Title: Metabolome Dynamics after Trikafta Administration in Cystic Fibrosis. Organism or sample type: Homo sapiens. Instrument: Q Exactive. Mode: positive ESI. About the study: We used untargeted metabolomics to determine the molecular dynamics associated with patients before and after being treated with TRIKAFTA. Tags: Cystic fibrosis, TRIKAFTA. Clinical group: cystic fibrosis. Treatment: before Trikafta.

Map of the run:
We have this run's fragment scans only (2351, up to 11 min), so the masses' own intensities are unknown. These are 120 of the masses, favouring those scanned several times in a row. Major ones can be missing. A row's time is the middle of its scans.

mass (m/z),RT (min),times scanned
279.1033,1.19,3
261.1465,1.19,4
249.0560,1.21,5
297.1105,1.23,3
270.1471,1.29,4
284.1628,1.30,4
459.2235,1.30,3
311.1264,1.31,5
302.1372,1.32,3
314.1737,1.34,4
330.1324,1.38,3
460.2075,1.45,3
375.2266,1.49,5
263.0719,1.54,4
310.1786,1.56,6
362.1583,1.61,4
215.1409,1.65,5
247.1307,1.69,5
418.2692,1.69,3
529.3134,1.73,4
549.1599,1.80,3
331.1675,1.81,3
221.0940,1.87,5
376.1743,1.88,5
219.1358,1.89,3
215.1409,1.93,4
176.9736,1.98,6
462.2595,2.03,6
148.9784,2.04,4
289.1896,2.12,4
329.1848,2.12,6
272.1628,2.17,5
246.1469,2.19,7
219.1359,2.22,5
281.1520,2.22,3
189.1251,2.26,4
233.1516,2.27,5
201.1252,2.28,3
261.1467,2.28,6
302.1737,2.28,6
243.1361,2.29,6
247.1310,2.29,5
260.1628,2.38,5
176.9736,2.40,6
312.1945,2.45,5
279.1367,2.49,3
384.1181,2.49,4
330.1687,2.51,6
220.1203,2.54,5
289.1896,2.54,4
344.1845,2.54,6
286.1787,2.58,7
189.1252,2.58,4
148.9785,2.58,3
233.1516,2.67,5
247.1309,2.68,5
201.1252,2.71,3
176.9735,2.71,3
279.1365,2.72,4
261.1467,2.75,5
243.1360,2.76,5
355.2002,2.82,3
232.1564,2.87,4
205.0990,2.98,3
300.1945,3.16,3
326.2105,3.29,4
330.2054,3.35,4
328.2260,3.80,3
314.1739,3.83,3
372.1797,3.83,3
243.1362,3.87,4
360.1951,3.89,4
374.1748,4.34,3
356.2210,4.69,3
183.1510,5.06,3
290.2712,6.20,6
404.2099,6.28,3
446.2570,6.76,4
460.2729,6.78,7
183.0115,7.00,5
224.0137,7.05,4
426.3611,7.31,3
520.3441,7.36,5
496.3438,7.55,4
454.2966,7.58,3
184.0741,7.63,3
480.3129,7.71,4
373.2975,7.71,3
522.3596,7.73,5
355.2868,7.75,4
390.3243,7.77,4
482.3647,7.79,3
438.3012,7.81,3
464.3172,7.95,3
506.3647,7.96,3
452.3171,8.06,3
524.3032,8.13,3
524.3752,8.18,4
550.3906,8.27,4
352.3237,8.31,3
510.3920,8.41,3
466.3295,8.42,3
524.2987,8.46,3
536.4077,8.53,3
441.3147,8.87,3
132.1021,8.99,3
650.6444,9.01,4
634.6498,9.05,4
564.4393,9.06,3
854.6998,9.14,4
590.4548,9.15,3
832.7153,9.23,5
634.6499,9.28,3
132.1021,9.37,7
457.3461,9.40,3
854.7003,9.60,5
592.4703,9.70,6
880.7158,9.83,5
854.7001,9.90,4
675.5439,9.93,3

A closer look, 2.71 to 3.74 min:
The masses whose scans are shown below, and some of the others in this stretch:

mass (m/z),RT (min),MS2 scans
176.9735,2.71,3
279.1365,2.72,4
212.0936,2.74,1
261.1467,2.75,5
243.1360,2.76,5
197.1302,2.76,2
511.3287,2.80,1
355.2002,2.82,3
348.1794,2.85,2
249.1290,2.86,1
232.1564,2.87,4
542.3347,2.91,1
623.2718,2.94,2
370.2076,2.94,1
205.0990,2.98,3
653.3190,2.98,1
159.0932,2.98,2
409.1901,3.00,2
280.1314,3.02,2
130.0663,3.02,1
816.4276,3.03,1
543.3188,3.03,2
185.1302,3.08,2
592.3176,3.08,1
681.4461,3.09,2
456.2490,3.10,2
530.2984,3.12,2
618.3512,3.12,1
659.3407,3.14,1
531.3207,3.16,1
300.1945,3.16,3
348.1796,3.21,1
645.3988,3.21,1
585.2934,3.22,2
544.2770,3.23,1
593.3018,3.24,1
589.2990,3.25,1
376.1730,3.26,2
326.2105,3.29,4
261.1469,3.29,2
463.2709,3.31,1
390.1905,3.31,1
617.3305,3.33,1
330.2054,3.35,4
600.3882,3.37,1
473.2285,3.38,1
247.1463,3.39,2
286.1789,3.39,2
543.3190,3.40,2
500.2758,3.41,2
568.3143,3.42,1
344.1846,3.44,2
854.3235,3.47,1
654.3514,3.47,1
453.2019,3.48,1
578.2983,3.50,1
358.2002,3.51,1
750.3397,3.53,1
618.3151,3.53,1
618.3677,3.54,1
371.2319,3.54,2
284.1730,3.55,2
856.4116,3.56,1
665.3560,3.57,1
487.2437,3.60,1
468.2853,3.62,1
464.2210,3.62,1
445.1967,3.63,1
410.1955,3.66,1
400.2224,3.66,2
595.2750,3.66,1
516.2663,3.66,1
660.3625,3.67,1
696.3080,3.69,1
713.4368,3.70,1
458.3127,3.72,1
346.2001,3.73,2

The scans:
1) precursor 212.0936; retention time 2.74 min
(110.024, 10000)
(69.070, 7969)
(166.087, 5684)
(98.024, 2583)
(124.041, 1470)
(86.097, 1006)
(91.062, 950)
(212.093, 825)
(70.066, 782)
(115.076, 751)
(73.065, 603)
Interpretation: Composition C10H14NO4+; not identified further. Confidence 1.00. Class: Carboxylic acids and derivatives.
Assigned peaks:
- 212.093 C10H14NO4+ precursor
- 166.087 C9H12NO2+ (loss of CH2O2)
- 124.041 C6H6NO2+ (loss of C4H8O2)
- 115.076 C6H11O2+ (loss of C4H3NO2)
- 110.024 C5H4NO2+
- 98.024 C4H4NO2+
- 73.065 C4H9O+
- 70.066 C4H8N+
- 69.070 C5H9+

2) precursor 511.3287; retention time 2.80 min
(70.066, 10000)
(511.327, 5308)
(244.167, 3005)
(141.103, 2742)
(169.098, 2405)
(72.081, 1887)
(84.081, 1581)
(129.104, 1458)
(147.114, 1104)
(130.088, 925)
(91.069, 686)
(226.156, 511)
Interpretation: Composition C24H43N6O6+; not identified further. Confidence 1.00. Class: Polypeptides.
Assigned peaks:
- 511.327 C24H43N6O6+ precursor
- 244.167 C11H22N3O3+
- 226.156 C11H20N3O2+
- 169.098 C8H13N2O2+
- 147.114 C6H15N2O2+
- 141.103 C7H13N2O+
- 130.088 C6H12NO2+
- 129.104 C6H13N2O+
- 84.081 C5H10N+
- 72.081 C4H10N+
- 70.066 C4H8N+

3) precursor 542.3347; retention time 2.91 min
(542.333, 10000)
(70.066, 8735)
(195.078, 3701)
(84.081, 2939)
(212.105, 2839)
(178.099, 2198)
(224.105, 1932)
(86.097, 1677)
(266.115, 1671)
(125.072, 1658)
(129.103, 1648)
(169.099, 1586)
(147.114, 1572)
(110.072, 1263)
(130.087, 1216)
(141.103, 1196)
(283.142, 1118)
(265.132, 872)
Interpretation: Ion C24H44N7O7+, likely [M+H]+ of C24H43N7O7; structure open. Confidence 0.99. Class: Polypeptides.
Assigned peaks:
- 542.333 C24H44N7O7+ precursor
- 283.142 C12H19N4O4+
- 266.115 C12H16N3O4+
- 265.132 C12H17N4O3+
- 224.105 C10H14N3O3+
- 212.105 C9H14N3O3+
- 195.078 C9H11N2O3+
- 178.099 C9H12N3O+
- 169.099 C8H13N2O2+
- 147.114 C6H15N2O2+
- 141.103 C7H13N2O+
- 130.087 C6H12NO2+
- 129.103 C6H13N2O+
- 125.072 C6H9N2O+
- 110.072 C5H8N3+
- 86.097 C5H12N+
- 84.081 C5H10N+
- 70.066 C4H8N+

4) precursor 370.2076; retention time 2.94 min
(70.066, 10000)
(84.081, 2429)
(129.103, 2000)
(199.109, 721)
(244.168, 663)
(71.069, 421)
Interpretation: Small ions: 129.103 C6H13N2O+, 84.081 C5H10N+, 70.066 C4H8N+. Commonly read as 84.081 (lysine or pipecolate immonium), 70.066 (proline immonium), though other structures fit.

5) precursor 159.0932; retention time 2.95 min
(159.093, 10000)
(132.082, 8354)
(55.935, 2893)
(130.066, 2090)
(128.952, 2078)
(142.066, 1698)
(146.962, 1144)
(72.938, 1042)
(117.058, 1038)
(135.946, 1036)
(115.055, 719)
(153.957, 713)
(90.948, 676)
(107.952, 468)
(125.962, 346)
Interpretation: Composition C10H11N2+; not identified further. May be an in-source fragment. Confidence 0.96.
Assigned peaks:
- 159.093 C10H11N2+ precursor
- 142.066 C10H8N+ (loss of NH3)
- 132.082 C9H10N+ (loss of HCN)
- 130.066 C9H8N+ (loss of CH3N)
- 117.058 C8H7N+•
- 115.055 C9H7+ (loss of CH4N2)

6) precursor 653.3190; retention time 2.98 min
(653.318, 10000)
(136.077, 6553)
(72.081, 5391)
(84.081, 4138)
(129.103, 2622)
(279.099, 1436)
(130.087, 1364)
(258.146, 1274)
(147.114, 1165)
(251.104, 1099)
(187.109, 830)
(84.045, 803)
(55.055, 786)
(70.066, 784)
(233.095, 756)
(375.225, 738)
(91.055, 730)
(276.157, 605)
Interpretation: Ion C29H45N6O11+, likely [M+H]+ of C29H44N6O11; structure open. Confidence 1.00. Class: Polypeptides.
Assigned peaks:
- 653.318 C29H45N6O11+ precursor
- 279.099 C13H15N2O5+
- 258.146 C11H20N3O4+
- 251.104 C12H15N2O4+
- 233.095 C12H13N2O3+
- 187.109 C8H15N2O3+
- 147.114 C6H15N2O2+
- 136.077 C8H10NO+
- 130.087 C6H12NO2+
- 129.103 C6H13N2O+
- 91.055 C7H7+
- 84.081 C5H10N+
- 84.045 C4H6NO+
- 72.081 C4H10N+
- 70.066 C4H8N+
- 55.055 C4H7+
Candidates for C29H44N6O11 [M+H]+, with the chance of each:
- CC(C)C(NC(=O)C(CC(=O)O)NC(=O)C(N)Cc1ccc(O)cc1)C(=O)NC(CCC(=O)O)C(=O)NC(CCCCN)C(=O)O (in silico): 0.13
- none of these: 0.87

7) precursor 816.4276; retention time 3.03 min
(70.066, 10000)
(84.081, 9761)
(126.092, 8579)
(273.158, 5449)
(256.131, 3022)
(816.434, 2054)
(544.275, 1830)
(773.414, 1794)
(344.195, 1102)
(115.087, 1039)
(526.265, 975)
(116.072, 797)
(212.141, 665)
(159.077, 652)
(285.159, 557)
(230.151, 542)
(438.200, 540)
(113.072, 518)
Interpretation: Ion formula probably C41H62N5O10S+. Confidence 0.54.
Assigned peaks:
- 816.434 C41H62N5O10S+ precursor
- 285.159 C12H21N4O4+
- 273.158 C11H21N4O4+
- 256.131 C11H18N3O4+
- 230.151 C10H20N3O3+
- 212.141 C10H18N3O2+
- 159.077 C6H11N2O3+
- 126.092 C7H12NO+
- 116.072 C5H10NO2+
- 115.087 C5H11N2O+
- 113.072 C5H9N2O+
- 84.081 C5H10N+
- 70.066 C4H8N+

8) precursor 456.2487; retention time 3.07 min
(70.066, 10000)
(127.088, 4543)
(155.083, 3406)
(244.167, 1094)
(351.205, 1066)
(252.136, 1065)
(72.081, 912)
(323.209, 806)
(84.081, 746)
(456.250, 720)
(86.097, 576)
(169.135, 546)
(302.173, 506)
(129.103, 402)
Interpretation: Ion C20H34N5O7+, likely [M+H]+ of C20H33N5O7; structure open. Confidence 1.00. Class: Polypeptides.
Assigned peaks:
- 456.250 C20H34N5O7+ precursor
- 351.205 C17H27N4O4+
- 302.173 C13H24N3O5+
- 252.136 C12H18N3O3+
- 244.167 C11H22N3O3+
- 169.135 C9H17N2O+
- 155.083 C7H11N2O2+
- 129.103 C6H13N2O+
- 127.088 C6H11N2O+
- 86.097 C5H12N+
- 84.081 C5H10N+
- 72.081 C4H10N+
- 70.066 C4H8N+
Candidates for C20H33N5O7 [M+H]+, with the chance of each:
- CC(C)C(NC(=O)C1CCCN1C(=O)C1CCCN1C(=O)CN)C(=O)NC(CO)C(=O)O (in silico): 0.22
- none of these: 0.78

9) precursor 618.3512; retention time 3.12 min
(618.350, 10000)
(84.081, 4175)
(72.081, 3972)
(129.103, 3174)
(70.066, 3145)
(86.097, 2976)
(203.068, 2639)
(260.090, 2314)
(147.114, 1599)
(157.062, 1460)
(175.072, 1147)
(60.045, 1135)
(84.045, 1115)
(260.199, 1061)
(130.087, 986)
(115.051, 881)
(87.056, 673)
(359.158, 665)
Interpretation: Ion C26H48N7O10+, likely [M+H]+ of C26H47N7O10; structure open. Confidence 0.99. Class: Carboxylic acids and derivatives.
Assigned peaks:
- 618.350 C26H48N7O10+ precursor
- 260.199 C12H26N3O3+
- 260.090 C9H14N3O6+
- 203.068 C7H11N2O5+
- 175.072 C6H11N2O4+
- 157.062 C6H9N2O3+
- 147.114 C6H15N2O2+
- 130.087 C6H12NO2+
- 129.103 C6H13N2O+
- 115.051 C4H7N2O2+
- 87.056 C3H7N2O+
- 86.097 C5H12N+
- 84.081 C5H10N+
- 84.045 C4H6NO+
- 72.081 C4H10N+
- 70.066 C4H8N+
- 60.045 C2H6NO+

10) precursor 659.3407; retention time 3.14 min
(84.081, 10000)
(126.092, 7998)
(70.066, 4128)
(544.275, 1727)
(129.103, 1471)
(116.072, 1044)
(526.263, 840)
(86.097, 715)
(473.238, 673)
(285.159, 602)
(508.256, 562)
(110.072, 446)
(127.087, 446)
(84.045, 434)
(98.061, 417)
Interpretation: Ion C27H47N8O11+, likely [M+H]+ of C27H46N8O11; structure open. Confidence 0.92. Class: Polypeptides.
Assigned peaks:
- 544.275 C22H38N7O9+
- 473.238 C19H33N6O8+
- 129.103 C6H13N2O+
- 127.087 C6H11N2O+
- 126.092 C7H12NO+
- 116.072 C5H10NO2+
- 110.072 C5H8N3+
- 98.061 C5H8NO+
- 86.097 C5H12N+
- 84.081 C5H10N+
- 84.045 C4H6NO+
- 70.066 C4H8N+

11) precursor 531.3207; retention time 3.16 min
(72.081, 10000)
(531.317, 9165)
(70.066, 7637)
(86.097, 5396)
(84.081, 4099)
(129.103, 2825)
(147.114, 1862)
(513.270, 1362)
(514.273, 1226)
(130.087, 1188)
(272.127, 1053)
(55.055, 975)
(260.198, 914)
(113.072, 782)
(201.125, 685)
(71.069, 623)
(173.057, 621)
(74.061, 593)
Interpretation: Ion C23H43N6O8+, likely [M+H]+ of C23H42N6O8; structure open. Confidence 0.98. Class: Polypeptides.
Assigned peaks:
- 531.317 C23H43N6O8+ precursor
- 272.127 C11H18N3O5+
- 260.198 C12H26N3O3+
- 201.125 C9H17N2O3+
- 173.057 C6H9N2O4+
- 147.114 C6H15N2O2+
- 130.087 C6H12NO2+
- 129.103 C6H13N2O+
- 113.072 C5H9N2O+
- 86.097 C5H12N+
- 84.081 C5H10N+
- 74.061 C3H8NO+
- 72.081 C4H10N+
- 70.066 C4H8N+
- 55.055 C4H7+

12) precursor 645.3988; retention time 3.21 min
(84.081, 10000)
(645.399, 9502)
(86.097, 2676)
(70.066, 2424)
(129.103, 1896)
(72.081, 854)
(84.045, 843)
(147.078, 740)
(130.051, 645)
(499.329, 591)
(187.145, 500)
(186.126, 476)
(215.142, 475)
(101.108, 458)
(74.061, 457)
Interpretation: [M+H]+ of C28H52N8O9; a weak lead is CC(NC(=O)C(NC(=O)C(N)CCCCN)C(C)C)C(=O)NC(C(=O)NC(C(=O)NC(CCC(N)=O)C(=O)O)C(C)C)C(C)O or something close to it. Confidence 0.52. Class: Carboxylic acids and derivatives.
Assigned peaks:
- 645.399 C28H53N8O9+ precursor
- 215.142 C10H19N2O3+
- 187.145 C9H19N2O2+
- 186.126 C8H16N3O2+
- 147.078 C5H11N2O3+
- 130.051 C5H8NO3+
- 129.103 C6H13N2O+
- 101.108 C5H13N2+
- 86.097 C5H12N+
- 84.081 C5H10N+
- 84.045 C4H6NO+
- 74.061 C3H8NO+
- 72.081 C4H10N+
- 70.066 C4H8N+

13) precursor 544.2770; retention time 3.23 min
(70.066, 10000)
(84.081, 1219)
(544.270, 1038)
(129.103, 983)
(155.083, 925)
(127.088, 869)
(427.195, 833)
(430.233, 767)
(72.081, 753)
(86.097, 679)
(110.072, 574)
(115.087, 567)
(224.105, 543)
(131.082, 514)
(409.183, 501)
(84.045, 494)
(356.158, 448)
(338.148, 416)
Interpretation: Ion C22H38N7O9+, likely [M+H]+ of C22H37N7O9; structure open. Confidence 0.97.
Assigned peaks:
- 430.233 C18H32N5O7+
- 356.158 C14H22N5O6+
- 224.105 C10H14N3O3+
- 155.083 C7H11N2O2+
- 131.082 C5H11N2O2+
- 129.103 C6H13N2O+
- 127.088 C6H11N2O+
- 115.087 C5H11N2O+
- 110.072 C5H8N3+
- 86.097 C5H12N+
- 84.081 C5H10N+
- 84.045 C4H6NO+
- 72.081 C4H10N+
- 70.066 C4H8N+

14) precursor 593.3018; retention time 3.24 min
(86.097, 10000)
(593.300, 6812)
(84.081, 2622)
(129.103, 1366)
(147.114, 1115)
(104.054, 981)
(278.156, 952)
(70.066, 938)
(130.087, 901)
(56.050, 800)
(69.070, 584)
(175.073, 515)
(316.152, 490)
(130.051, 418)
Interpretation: Composition C24H45N6O9S+; not identified further. Confidence 0.99. Class: Polypeptides.
Assigned peaks:
- 593.300 C24H45N6O9S+ precursor
- 316.152 C13H22N3O6+
- 175.073 C6H11N2O4+
- 147.114 C6H15N2O2+
- 130.087 C6H12NO2+
- 130.051 C5H8NO3+
- 129.103 C6H13N2O+
- 104.054 C4H10NS+
- 86.097 C5H12N+
- 84.081 C5H10N+
- 70.066 C4H8N+
- 69.070 C5H9+
- 56.050 C3H6N+

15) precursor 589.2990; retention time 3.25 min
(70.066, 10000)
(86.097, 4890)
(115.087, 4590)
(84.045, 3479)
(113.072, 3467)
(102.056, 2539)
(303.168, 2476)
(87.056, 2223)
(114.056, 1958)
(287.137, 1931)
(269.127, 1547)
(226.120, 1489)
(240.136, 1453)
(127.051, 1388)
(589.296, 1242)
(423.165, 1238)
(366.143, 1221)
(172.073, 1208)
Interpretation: Ion C23H41N8O10+, likely [M+H]+ of C23H40N8O10; structure open. Confidence 0.99.
Assigned peaks:
- 589.296 C23H41N8O10+ precursor
- 303.168 C12H23N4O5+
- 287.137 C11H19N4O5+
- 240.136 C11H18N3O3+
- 226.120 C10H16N3O3+
- 172.073 C6H10N3O3+
- 127.051 C5H7N2O2+
- 115.087 C5H11N2O+
- 114.056 C5H8NO2+
- 113.072 C5H9N2O+
- 102.056 C4H8NO2+
- 87.056 C3H7N2O+
- 86.097 C5H12N+
- 84.045 C4H6NO+
- 70.066 C4H8N+

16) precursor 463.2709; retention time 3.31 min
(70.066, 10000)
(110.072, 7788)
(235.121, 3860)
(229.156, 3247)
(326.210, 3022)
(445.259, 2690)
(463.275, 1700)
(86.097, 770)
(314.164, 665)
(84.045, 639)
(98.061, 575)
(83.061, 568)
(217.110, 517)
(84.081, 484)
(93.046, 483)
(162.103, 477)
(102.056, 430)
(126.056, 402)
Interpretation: Ion C22H35N6O5+, likely [M+H]+ of C22H34N6O5; structure open. Confidence 0.73. Class: Polypeptides.
Assigned peaks:
- 463.275 C22H35N6O5+ precursor
- 445.259 C22H33N6O4+ (loss of H2O)
- 326.210 C16H28N3O4+
- 314.164 C16H20N5O2+
- 235.121 C11H15N4O2+
- 229.156 C11H21N2O3+
- 217.110 C11H13N4O+
- 162.103 C9H12N3+
- 126.056 C6H8NO2+
- 110.072 C5H8N3+
- 102.056 C4H8NO2+
- 98.061 C5H8NO+
- 93.046 C5H5N2+
- 86.097 C5H12N+
- 84.081 C5H10N+
- 84.045 C4H6NO+
- 83.061 C4H7N2+
- 70.066 C4H8N+

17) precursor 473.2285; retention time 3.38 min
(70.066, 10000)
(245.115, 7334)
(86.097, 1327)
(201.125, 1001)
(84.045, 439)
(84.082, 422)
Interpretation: Composition C20H33N4O9+; not identified further. Confidence 0.99. Class: Polypeptides.
Assigned peaks:
- 245.115 C10H17N2O5+
- 201.125 C9H17N2O3+
- 86.097 C5H12N+
- 84.082 C5H10N+
- 84.045 C4H6NO+
- 70.066 C4H8N+

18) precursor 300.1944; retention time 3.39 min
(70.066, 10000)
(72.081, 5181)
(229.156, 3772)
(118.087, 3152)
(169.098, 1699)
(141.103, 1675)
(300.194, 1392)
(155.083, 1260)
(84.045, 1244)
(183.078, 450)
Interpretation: Level 3: related to the [M+H]+ ion of diprotin A, CCC(C)C(N)C(=O)N1CCCC1C(=O)NC(C(=O)O)C(C)CC, with -C3H6 (-42.0470 Da). That gives C14H25N3O4 ([M+H]+). The formula is firmer than the structure.
Assigned peaks:
- 300.194 C14H26N3O4+ precursor
- 229.156 C11H21N2O3+ (loss of C3H5NO)
- 169.098 C8H13N2O2+
- 141.103 C7H13N2O+
- 118.087 C5H12NO2+
- 84.045 C4H6NO+
- 72.081 C4H10N+
- 70.066 C4H8N+

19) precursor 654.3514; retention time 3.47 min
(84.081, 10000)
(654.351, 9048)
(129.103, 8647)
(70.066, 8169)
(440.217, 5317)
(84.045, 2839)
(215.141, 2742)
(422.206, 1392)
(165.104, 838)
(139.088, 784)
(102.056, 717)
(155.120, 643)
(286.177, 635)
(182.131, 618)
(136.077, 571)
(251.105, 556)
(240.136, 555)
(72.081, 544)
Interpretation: Ion C29H48N7O10+, likely [M+H]+ of C29H47N7O10; structure open. Confidence 0.94. Class: Polypeptides.
Assigned peaks:
- 654.351 C29H48N7O10+ precursor
- 440.217 C19H30N5O7+
- 251.105 C12H15N2O4+
- 240.136 C11H18N3O3+
- 215.141 C10H19N2O3+
- 182.131 C9H16N3O+
- 165.104 C9H13N2O+
- 155.120 C8H15N2O+
- 139.088 C7H11N2O+
- 136.077 C8H10NO+
- 129.103 C6H13N2O+
- 102.056 C4H8NO2+
- 84.081 C5H10N+
- 84.045 C4H6NO+
- 72.081 C4H10N+
- 70.066 C4H8N+
Candidates for C29H47N7O10 [M+H]+, with the chance of each:
- CC(NC(=O)C(CCCCN)NC(=O)C(CCC(=O)O)NC(=O)C1CCC(=O)N1)C(=O)N1CCCC1C(=O)NC(C(=O)O)C(C)C (in silico): 0.19
- none of these: 0.81

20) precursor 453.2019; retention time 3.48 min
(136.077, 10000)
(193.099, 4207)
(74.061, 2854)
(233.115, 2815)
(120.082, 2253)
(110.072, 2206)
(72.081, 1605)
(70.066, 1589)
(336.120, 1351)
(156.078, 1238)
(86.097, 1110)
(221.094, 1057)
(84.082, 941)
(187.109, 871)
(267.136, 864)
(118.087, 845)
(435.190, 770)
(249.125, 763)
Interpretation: Ion C20H29N4O8+, likely [M+H]+ of C20H28N4O8; structure open. Confidence 0.97.
Assigned peaks:
- 435.190 C20H27N4O7+ (loss of H2O)
- 336.120 C15H18N3O6+
- 267.136 C13H19N2O4+
- 249.125 C13H17N2O3+
- 233.115 C9H17N2O5+
- 221.094 C11H13N2O3+
- 193.099 C10H13N2O2+
- 187.109 C8H15N2O3+
- 156.078 C6H10N3O2+
- 136.077 C8H10NO+
- 120.082 C8H10N+
- 118.087 C5H12NO2+
- 110.072 C5H8N3+
- 86.097 C5H12N+
- 84.082 C5H10N+
- 74.061 C3H8NO+
- 72.081 C4H10N+
- 70.066 C4H8N+
Candidates for C20H28N4O8 [M+H]+, with the chance of each:
- CC(C)C(NC(=O)C(CC(=O)O)NC(=O)C(Cc1ccc(O)cc1)NC(=O)CN)C(=O)O (in silico): 0.15
- none of these: 0.85

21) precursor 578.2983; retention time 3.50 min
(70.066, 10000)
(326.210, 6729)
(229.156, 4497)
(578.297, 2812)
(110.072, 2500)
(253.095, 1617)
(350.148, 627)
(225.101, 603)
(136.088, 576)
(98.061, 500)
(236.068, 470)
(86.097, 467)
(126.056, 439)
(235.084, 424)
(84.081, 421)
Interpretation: Ion C26H40N7O8+, likely [M+H]+ of C26H39N7O8; structure open. Confidence 1.00. Class: Polypeptides.
Assigned peaks:
- 578.297 C26H40N7O8+ precursor
- 350.148 C15H20N5O5+
- 326.210 C16H28N3O4+
- 253.095 C10H13N4O4+
- 236.068 C10H10N3O4+
- 229.156 C11H21N2O3+
- 225.101 C9H13N4O3+
- 136.088 C7H10N3+
- 126.056 C6H8NO2+
- 110.072 C5H8N3+
- 98.061 C5H8NO+
- 86.097 C5H12N+
- 84.081 C5H10N+
- 70.066 C4H8N+
Candidates for C26H39N7O8 [M+H]+, with the chance of each:
- CC(C)CC(NC(=O)C1CCCN1C(=O)C1CCCN1C(=O)C(Cc1cnc[nH]1)NC(=O)C(N)CC(=O)O)C(=O)O (in silico): 0.06
- CCC(C)C(NC(=O)C1CCCN1C(=O)C1CCCN1C(=O)C(Cc1cnc[nH]1)NC(=O)C(N)CC(=O)O)C(=O)O (in silico): 0.05
- none of these: 0.89

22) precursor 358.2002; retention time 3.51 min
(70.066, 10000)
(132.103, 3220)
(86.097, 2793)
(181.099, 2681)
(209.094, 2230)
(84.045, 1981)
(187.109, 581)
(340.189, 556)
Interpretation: Ion C16H28N3O6+, likely [M+H]+ of C16H27N3O6; structure open. Confidence 0.95. Class: Carboxylic acids and derivatives.
Assigned peaks:
- 340.189 C16H26N3O5+ (loss of H2O)
- 209.094 C10H13N2O3+
- 187.109 C8H15N2O3+
- 181.099 C9H13N2O2+
- 132.103 C6H14NO2+
- 86.097 C5H12N+
- 84.045 C4H6NO+
- 70.066 C4H8N+
Candidates for C16H27N3O6 [M+H]+, with the chance of each:
- Pro-Glu-Ile, CCC(C)C(NC(=O)C(CCC(=O)O)NC(=O)C1CCCN1)C(=O)O: 0.12
- Glu-Ile-Pro, CCC(C)C(NC(=O)C(N)CCC(=O)O)C(=O)N1CCCC1C(=O)O: 0.03
- none of these: 0.85

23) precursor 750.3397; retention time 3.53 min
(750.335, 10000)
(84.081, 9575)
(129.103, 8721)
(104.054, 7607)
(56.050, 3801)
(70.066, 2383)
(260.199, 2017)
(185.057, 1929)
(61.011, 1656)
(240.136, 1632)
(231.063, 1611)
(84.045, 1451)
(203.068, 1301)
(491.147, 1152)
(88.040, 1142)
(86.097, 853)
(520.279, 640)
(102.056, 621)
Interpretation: Small ions: 129.103 C6H13N2O+, 102.056 C4H8NO2+, 88.040 C3H6NO2+, 86.097 C5H12N+, 84.081 C5H10N+, 84.045 C4H6NO+, 70.066 C4H8N+, 56.050 C3H6N+. Commonly read as 84.081 (lysine or pipecolate immonium), 84.045 (glutamate or glutamine fragment), 70.066 (proline immonium), though other structures fit.

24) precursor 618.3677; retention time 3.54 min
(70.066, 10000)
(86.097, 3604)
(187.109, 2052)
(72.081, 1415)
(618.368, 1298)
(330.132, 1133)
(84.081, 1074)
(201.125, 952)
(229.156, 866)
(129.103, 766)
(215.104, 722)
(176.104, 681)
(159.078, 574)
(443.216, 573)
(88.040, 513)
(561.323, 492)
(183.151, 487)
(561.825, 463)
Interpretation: Small ions: 159.078 C6H11N2O3+, 129.103 C6H13N2O+, 88.040 C3H6NO2+, 86.097 C5H12N+, 84.081 C5H10N+, 72.081 C4H10N+, 70.066 C4H8N+. Commonly read as 86.097 (leucine or isoleucine immonium), 70.066 (proline immonium), though other structures fit.

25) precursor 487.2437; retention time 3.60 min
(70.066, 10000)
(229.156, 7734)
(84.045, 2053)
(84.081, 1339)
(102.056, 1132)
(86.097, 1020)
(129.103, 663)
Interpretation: Composition C21H35N4O9+; not identified further. Confidence 1.00. Class: Polypeptides.
Assigned peaks:
- 229.156 C11H21N2O3+
- 129.103 C6H13N2O+
- 102.056 C4H8NO2+
- 86.097 C5H12N+
- 84.081 C5H10N+
- 84.045 C4H6NO+
- 70.066 C4H8N+

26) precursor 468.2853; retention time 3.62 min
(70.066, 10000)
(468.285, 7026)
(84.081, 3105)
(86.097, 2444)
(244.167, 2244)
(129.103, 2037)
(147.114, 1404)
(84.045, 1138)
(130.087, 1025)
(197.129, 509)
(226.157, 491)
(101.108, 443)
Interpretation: Composition C22H38N5O6+; not identified further. Confidence 1.00. Class: Polypeptides.
Assigned peaks:
- 468.285 C22H38N5O6+ precursor
- 244.167 C11H22N3O3+
- 226.157 C11H20N3O2+
- 147.114 C6H15N2O2+
- 130.087 C6H12NO2+
- 129.103 C6H13N2O+
- 101.108 C5H13N2+
- 86.097 C5H12N+
- 84.081 C5H10N+
- 84.045 C4H6NO+
- 70.066 C4H8N+

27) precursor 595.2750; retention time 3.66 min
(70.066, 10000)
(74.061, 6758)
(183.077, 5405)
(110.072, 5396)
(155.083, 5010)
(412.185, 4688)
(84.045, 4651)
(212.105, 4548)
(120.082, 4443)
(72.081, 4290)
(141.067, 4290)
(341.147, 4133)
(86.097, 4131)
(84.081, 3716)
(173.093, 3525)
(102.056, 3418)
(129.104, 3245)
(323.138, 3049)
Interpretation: Small ions: 173.093 C7H13N2O3+, 155.083 C7H11N2O2+, 141.067 C6H9N2O2+, 129.104 C6H13N2O+, 120.082 C8H10N+, 110.072 C5H8N3+, 102.056 C4H8NO2+, 86.097 C5H12N+, 84.081 C5H10N+, 84.045 C4H6NO+, 74.061 C3H8NO+, 72.081 C4H10N+, 70.066 C4H8N+. Commonly read as 120.082 (phenylalanine immonium), 110.072 (histidine immonium), 86.097 (leucine or isoleucine immonium), though other structures fit. Ranked ion formulas (unconfirmed): C24H40N6NaO10+, score 0.13.

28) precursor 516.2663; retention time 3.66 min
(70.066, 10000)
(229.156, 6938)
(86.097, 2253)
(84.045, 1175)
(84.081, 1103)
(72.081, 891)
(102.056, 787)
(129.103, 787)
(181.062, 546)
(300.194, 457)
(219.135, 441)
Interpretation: Small ions: 129.103 C6H13N2O+, 102.056 C4H8NO2+, 86.097 C5H12N+, 84.081 C5H10N+, 84.045 C4H6NO+, 72.081 C4H10N+, 70.066 C4H8N+. Commonly read as 86.097 (leucine or isoleucine immonium), 70.066 (proline immonium), though other structures fit.

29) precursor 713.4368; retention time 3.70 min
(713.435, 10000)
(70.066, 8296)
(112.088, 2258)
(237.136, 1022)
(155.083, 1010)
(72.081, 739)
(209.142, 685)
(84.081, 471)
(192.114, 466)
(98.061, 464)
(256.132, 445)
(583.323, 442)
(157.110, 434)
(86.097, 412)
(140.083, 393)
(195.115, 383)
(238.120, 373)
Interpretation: Small ions: 157.110 C6H13N4O+, 155.083 C7H11N2O2+, 112.088 C5H10N3+, 98.061 C5H8NO+, 84.081 C5H10N+, 72.081 C4H10N+, 70.066 C4H8N+. Commonly read as 70.066 (proline immonium), though other structures fit.

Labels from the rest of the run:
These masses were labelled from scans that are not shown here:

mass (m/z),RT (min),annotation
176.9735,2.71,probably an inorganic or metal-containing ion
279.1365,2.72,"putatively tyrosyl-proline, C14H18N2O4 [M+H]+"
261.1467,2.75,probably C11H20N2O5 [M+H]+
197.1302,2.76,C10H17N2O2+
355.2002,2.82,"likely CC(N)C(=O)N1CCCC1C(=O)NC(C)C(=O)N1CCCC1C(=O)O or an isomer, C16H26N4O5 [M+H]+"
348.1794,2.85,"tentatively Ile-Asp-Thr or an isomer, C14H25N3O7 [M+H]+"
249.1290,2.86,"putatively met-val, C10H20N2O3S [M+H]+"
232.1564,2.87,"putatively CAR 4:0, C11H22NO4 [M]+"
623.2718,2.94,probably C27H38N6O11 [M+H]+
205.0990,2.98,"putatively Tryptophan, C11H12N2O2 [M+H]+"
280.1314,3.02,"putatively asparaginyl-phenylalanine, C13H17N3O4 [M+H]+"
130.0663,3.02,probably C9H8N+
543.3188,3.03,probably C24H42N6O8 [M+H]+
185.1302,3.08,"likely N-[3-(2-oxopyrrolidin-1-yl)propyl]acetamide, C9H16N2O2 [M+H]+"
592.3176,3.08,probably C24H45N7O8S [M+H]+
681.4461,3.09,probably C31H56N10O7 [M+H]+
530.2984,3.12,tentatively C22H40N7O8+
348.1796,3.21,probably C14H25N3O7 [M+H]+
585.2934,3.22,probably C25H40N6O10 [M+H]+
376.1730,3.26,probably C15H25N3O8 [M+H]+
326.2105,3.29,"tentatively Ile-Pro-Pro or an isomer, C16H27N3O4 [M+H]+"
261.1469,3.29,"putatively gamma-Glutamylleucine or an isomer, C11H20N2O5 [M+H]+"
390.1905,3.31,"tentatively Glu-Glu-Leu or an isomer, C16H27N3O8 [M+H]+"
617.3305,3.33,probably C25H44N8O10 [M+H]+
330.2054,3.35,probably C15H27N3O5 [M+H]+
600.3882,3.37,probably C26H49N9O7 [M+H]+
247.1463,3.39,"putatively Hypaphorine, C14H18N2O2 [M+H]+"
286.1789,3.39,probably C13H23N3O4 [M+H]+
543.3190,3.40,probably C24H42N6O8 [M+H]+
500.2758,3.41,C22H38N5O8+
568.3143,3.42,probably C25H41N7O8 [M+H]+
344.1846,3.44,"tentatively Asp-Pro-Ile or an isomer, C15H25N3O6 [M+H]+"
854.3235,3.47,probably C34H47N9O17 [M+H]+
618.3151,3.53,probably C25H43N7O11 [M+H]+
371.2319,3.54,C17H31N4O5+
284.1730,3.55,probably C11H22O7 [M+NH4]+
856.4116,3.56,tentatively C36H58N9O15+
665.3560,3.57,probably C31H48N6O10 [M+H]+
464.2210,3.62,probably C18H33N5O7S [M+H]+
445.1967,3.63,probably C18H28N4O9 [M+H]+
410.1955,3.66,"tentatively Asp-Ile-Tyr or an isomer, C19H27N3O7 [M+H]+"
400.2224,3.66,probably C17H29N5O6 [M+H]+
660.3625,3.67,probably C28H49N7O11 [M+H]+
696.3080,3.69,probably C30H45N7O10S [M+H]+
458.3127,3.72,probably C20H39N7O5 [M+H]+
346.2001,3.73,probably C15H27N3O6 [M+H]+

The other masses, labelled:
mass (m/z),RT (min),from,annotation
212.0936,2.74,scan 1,C10H14NO4+
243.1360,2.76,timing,probably [M+H-H2O]+ of the molecule that gives 261.1467 (C11H20N2O5)
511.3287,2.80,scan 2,C24H43N6O6+
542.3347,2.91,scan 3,probably C24H43N7O7 [M+H]+
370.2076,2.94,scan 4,unknown
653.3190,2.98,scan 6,probably C29H44N6O11 [M+H]+
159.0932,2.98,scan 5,C10H11N2+
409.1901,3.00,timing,probably [2M+H]+ of the molecule that gives 205.0990 (putatively Tryptophan)
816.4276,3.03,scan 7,tentatively C41H62N5O10S+
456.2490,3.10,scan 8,probably C20H33N5O7 [M+H]+
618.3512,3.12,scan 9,probably C26H47N7O10 [M+H]+
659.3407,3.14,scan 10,probably C27H46N8O11 [M+H]+
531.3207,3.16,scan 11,probably C23H42N6O8 [M+H]+
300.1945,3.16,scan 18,probably C14H25N3O4 [M+H]+
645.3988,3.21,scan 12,"tentatively CC(NC(=O)C(NC(=O)C(N)CCCCN)C(C)C)C(=O)NC(C(=O)NC(C(=O)NC(CCC(N)=O)C(=O)O)C(C)C)C(C)O or an isomer, C28H52N8O9 [M+H]+"
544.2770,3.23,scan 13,probably C22H37N7O9 [M+H]+
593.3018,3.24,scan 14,C24H45N6O9S+
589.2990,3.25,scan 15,probably C23H40N8O10 [M+H]+
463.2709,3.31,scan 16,probably C22H34N6O5 [M+H]+
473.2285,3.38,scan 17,C20H33N4O9+
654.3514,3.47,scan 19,probably C29H47N7O10 [M+H]+
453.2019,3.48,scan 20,probably C20H28N4O8 [M+H]+
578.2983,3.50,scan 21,probably C26H39N7O8 [M+H]+
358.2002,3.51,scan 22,probably C16H27N3O6 [M+H]+
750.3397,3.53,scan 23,unknown
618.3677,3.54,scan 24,unknown
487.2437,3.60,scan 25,C21H35N4O9+
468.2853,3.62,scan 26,C22H38N5O6+
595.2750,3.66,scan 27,unknown
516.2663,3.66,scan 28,unknown
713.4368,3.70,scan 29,unknown

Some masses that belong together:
- At 2.75 min, 2 masses probably come from one molecule, C11H20N2O5: 261.1467 [M+H]+ and 243.1360 [M+H-H2O]+.
- At 2.98 min, 2 masses probably come from one molecule, putatively Tryptophan (C11H12N2O2): 205.0990 [M+H]+ and 409.1901 [2M+H]+.